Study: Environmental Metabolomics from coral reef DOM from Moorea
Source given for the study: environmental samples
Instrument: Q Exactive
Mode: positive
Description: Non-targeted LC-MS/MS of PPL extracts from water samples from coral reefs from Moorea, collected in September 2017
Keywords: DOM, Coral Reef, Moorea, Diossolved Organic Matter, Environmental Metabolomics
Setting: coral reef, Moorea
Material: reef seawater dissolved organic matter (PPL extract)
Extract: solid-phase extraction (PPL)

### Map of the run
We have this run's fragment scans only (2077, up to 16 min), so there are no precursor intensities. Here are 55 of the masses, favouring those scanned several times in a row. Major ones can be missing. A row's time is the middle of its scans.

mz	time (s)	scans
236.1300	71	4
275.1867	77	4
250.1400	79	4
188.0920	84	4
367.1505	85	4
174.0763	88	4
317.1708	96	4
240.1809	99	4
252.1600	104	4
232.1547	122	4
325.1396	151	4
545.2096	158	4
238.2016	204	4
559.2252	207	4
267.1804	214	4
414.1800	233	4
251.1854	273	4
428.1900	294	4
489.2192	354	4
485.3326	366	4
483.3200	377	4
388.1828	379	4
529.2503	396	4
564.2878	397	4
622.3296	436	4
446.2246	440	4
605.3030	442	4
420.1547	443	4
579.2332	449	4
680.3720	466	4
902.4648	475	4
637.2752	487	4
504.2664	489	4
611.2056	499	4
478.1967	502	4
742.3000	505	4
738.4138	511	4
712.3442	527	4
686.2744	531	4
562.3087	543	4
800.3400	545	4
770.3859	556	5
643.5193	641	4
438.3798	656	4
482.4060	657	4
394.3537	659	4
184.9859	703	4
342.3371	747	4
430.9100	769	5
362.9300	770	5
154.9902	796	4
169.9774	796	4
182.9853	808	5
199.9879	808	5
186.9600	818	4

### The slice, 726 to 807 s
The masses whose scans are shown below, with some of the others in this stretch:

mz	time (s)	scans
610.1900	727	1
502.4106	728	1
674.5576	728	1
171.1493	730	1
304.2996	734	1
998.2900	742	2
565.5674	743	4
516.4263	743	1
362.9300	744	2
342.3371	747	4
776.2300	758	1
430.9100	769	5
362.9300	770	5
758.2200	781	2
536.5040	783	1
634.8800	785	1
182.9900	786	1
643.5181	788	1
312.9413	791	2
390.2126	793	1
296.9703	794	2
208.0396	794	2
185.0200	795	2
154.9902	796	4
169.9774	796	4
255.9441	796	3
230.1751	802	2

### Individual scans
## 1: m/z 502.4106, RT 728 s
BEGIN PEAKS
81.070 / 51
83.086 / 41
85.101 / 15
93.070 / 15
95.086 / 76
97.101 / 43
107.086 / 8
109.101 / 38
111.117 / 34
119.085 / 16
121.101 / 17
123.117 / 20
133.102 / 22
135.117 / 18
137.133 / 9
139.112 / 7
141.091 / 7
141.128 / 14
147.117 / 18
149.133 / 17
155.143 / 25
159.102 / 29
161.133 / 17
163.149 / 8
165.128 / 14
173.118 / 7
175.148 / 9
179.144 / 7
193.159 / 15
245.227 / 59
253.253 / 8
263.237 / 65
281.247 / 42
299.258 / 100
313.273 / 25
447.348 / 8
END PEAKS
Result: Ion C28H56NO6+, likely [M+NH4]+ of C28H52O6; structure open.
Annotated peaks:
- 81.070 C6H9+
- 83.086 C6H11+
- 85.101 C6H13+
- 93.070 C7H9+
- 95.086 C7H11+
- 97.101 C7H13+
- 107.086 C8H11+
- 109.101 C8H13+
- 111.117 C8H15+
- 119.085 C9H11+
- 121.101 C9H13+
- 123.117 C9H15+
- 133.102 C10H13+
- 135.117 C10H15+
- 137.133 C10H17+
- 139.112 C9H15O+
- 141.091 C8H13O2+
- 141.128 C9H17O+
- 147.117 C11H15+
- 149.133 C11H17+
- 155.143 C10H19O+
- 159.102 C8H15O3+
- 161.133 C12H17+
- 163.149 C12H19+
- 165.128 C11H17O+
- 173.118 C9H17O3+
- 175.148 C13H19+
- 179.144 C12H19O+
- 193.159 C13H21O+
- 245.227 C18H29+
- 253.253 C17H33O+
- 263.237 C18H31O+
- 281.247 C18H33O2+
- 299.258 C18H35O3+
- 313.273 C19H37O3+

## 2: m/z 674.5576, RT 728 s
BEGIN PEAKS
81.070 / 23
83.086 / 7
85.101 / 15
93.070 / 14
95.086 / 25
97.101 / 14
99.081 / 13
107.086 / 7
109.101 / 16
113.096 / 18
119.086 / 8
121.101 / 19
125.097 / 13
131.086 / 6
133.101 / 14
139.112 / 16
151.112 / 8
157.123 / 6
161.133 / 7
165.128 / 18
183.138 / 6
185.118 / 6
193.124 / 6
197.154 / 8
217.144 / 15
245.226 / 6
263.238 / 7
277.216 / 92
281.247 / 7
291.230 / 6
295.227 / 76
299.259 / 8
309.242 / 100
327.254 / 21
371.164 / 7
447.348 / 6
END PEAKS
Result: Ion formula C38H76NO8+; adduct and structure open.
Annotated peaks:
- 81.070 C6H9+
- 83.086 C6H11+
- 85.101 C6H13+
- 93.070 C7H9+
- 95.086 C7H11+
- 97.101 C7H13+
- 99.081 C6H11O+
- 107.086 C8H11+
- 109.101 C8H13+
- 113.096 C7H13O+
- 119.086 C9H11+
- 121.101 C9H13+
- 125.097 C8H13O+
- 131.086 C10H11+
- 133.101 C10H13+
- 139.112 C9H15O+
- 151.112 C10H15O+
- 157.123 C9H17O2+
- 161.133 C12H17+
- 165.128 C11H17O+
- 183.138 C11H19O2+
- 185.118 C10H17O3+
- 197.154 C12H21O2+
- 217.144 C11H21O4+
- 245.226 C18H29+
- 263.238 C18H31O+
- 277.216 C18H29O2+
- 281.247 C18H33O2+
- 295.227 C18H31O3+
- 299.259 C18H35O3+
- 309.242 C19H33O3+
- 327.254 C19H35O4+

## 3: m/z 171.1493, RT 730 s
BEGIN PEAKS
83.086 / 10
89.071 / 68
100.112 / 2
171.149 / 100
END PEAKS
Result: Ion C9H19N2O+, likely [M+H]+ of C9H18N2O; structure open.
Chance of each structure for C9H18N2O [M+H]+:
- 2-amino-N-cyclohexylpropanamide, CC(N)C(=O)NC1CCCCC1 0.08
- 2-(methylamino)-N-(1-methylcyclopentyl)acetamide, CNCC(=O)NC1(C)CCCC1 0.04
- 1-Cyclohexyl-3-ethylurea, CCNC(=O)NC1CCCCC1 0.04
- something else 0.84
Annotated peaks:
- 83.086 C6H11+
- 89.071 C3H9N2O+
- 171.149 precursor

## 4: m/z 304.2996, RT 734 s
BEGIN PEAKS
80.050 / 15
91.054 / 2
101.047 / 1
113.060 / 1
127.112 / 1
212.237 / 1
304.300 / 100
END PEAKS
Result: Cetylpyridinium, CCCCCCCCCCCCCCCC[n+]1ccccc1 or a close isomer (C21H38N, [M]+). Class: Pyridines and derivatives.
Annotated peaks:
- 80.050 C5H6N+
- 91.054 C7H7+
- 212.237 C14H30N+
- 304.300 precursor

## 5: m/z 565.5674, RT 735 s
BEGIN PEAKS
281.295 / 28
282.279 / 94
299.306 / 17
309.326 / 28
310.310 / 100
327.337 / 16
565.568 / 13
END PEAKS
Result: Likely N-[2-(hexadecanoylamino)ethyl]octadecanamide, CCCCCCCCCCCCCCCCCC(=O)NCCNC(=O)CCCCCCCCCCCCCCC or a close isomer (C36H72N2O2, [M+H]+). Class: Fatty Acyls.
Annotated peaks:
- 281.295 C18H37N2+
- 282.279 C18H36NO+
- 299.306 C18H39N2O+
- 309.326 C20H41N2+
- 310.310 C20H40NO+
- 327.337 C20H43N2O+
- 565.568 precursor

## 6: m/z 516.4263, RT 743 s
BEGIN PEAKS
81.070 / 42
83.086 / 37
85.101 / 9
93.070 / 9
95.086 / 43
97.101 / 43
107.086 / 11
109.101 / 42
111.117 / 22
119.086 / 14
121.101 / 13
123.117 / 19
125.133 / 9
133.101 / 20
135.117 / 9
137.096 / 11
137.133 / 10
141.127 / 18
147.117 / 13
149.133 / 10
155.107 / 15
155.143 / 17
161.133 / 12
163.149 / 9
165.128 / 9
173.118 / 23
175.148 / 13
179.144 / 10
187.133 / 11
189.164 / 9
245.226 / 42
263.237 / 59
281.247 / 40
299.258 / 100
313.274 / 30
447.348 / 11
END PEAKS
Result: Ion C29H58NO6+, likely [M+NH4]+ of C29H54O6; structure open.
Annotated peaks:
- 81.070 C6H9+
- 83.086 C6H11+
- 85.101 C6H13+
- 93.070 C7H9+
- 95.086 C7H11+
- 97.101 C7H13+
- 107.086 C8H11+
- 109.101 C8H13+
- 111.117 C8H15+
- 119.086 C9H11+
- 121.101 C9H13+
- 123.117 C9H15+
- 125.133 C9H17+
- 133.101 C10H13+
- 135.117 C10H15+
- 137.096 C9H13O+
- 137.133 C10H17+
- 141.127 C9H17O+
- 147.117 C11H15+
- 149.133 C11H17+
- 155.107 C9H15O2+
- 155.143 C10H19O+
- 161.133 C12H17+
- 163.149 C12H19+
- 165.128 C11H17O+
- 173.118 C9H17O3+
- 175.148 C13H19+
- 179.144 C12H19O+
- 187.133 C10H19O3+
- 189.164 C14H21+
- 245.226 C18H29+
- 263.237 C18H31O+
- 281.247 C18H33O2+
- 299.258 C18H35O3+
- 313.274 C19H37O3+

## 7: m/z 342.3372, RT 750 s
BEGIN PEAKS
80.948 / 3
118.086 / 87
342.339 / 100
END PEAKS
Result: Ion formula C21H44NO2+; adduct and structure open.
Annotated peaks:
- 118.086 C5H12NO2+
- 342.339 precursor

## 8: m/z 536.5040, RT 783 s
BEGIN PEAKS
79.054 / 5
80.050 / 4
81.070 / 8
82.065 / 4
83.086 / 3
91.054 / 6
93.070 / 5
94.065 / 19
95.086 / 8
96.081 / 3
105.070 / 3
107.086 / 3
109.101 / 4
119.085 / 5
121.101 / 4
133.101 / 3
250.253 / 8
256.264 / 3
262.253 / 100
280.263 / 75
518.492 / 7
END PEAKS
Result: Ion C34H66NO3+, likely [M+H]+ of C34H65NO3; structure open.
Annotated peaks:
- 79.054 C6H7+
- 81.070 C6H9+
- 91.054 C7H7+
- 93.070 C7H9+
- 94.065 C6H8N+
- 95.086 C7H11+
- 109.101 C8H13+
- 119.085 C9H11+
- 250.253 C17H32N+
- 262.253 C18H32N+
- 280.263 C18H34NO+

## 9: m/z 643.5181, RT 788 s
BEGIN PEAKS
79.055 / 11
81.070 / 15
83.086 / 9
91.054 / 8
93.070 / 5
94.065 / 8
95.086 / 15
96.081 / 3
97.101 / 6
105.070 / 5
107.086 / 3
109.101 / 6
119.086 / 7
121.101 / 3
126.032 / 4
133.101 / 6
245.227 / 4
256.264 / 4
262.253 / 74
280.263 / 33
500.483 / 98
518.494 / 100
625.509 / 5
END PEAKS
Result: Ion C36H72N2O5P+, likely [M+H]+ of C36H71N2O5P; structure open.
Chance of each structure for C36H71N2O5P [M+H]+:
- CCCCCCCCCC=CCCC=CC(O)C(COP(=O)(O)CCN)NC(=O)CCCCCCCCCCCCCCC 0.34
- something else 0.66
Annotated peaks:
- 79.055 C6H7+
- 81.070 C6H9+
- 83.086 C6H11+
- 91.054 C7H7+
- 93.070 C7H9+
- 94.065 C6H8N+
- 95.086 C7H11+
- 97.101 C7H13+
- 105.070 C8H9+
- 109.101 C8H13+
- 119.086 C9H11+
- 126.032 C2H9NO3P+
- 133.101 C10H13+
- 256.264 C16H34NO+
- 262.253 C18H32N+
- 280.263 C18H34NO+
- 500.483 C34H62NO+
- 518.494 C34H64NO2+
- 625.509 C36H70N2O4P+

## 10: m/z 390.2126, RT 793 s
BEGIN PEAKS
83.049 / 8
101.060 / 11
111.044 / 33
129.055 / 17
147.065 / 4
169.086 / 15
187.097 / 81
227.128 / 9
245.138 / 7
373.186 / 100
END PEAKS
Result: Ion formula C18H32NO8+; adduct and structure open. Class: Carboxylic acids and derivatives.
Annotated peaks:
- 83.049 C5H7O+
- 101.060 C5H9O2+
- 111.044 C6H7O2+
- 129.055 C6H9O3+
- 147.065 C6H11O4+
- 169.086 C9H13O3+
- 187.097 C9H15O4+
- 227.128 C12H19O4+
- 245.138 C12H21O5+
- 373.186 C18H29O8+

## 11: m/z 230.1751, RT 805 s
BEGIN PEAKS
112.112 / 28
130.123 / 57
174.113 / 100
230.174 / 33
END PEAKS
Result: Likely Icaridin, CCC(C)OC(=O)N1CCCCC1CCO (C12H23NO3, [M+H]+). Class: Piperidines.
Chance of each structure for C12H23NO3 [M+H]+:
- Icaridin, CCC(C)OC(=O)N1CCCCC1CCO 0.81
- something else 0.19
Annotated peaks:
- 112.112 C7H14N+
- 130.123 C7H16NO+ (*N1CCCCC1CCO)
- 174.113 C8H16NO3+ (*OC(=O)N1CCCCC1CCO)
- 230.174 precursor

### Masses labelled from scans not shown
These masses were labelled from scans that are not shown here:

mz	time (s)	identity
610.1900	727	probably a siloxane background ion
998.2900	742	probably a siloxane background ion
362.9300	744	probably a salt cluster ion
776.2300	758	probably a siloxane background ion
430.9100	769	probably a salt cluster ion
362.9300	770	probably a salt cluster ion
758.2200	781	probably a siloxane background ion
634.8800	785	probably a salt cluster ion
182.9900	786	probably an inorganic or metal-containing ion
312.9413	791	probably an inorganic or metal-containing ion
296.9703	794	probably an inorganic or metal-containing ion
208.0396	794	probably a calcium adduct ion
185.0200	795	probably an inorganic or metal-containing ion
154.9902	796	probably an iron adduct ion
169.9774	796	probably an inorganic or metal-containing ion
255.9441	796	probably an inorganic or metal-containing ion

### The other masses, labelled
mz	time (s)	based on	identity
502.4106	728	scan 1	probably C28H52O6 [M+NH4]+
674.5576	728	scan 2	C38H76NO8+
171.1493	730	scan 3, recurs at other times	probably C9H18N2O [M+H]+ (perhaps background, or a peak's tail)
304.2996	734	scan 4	Cetylpyridinium or an isomer, C21H38N [M]+, usually a lab contaminant
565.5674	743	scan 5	likely N-[2-(hexadecanoylamino)ethyl]octadecanamide or an isomer, C36H72N2O2 [M+H]+, usually a lab contaminant
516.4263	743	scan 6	probably C29H54O6 [M+NH4]+
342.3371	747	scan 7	C21H44NO2+
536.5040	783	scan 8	probably C34H65NO3 [M+H]+
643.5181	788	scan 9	probably C36H71N2O5P [M+H]+
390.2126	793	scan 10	C18H32NO8+
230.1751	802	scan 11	likely Icaridin, C12H23NO3 [M+H]+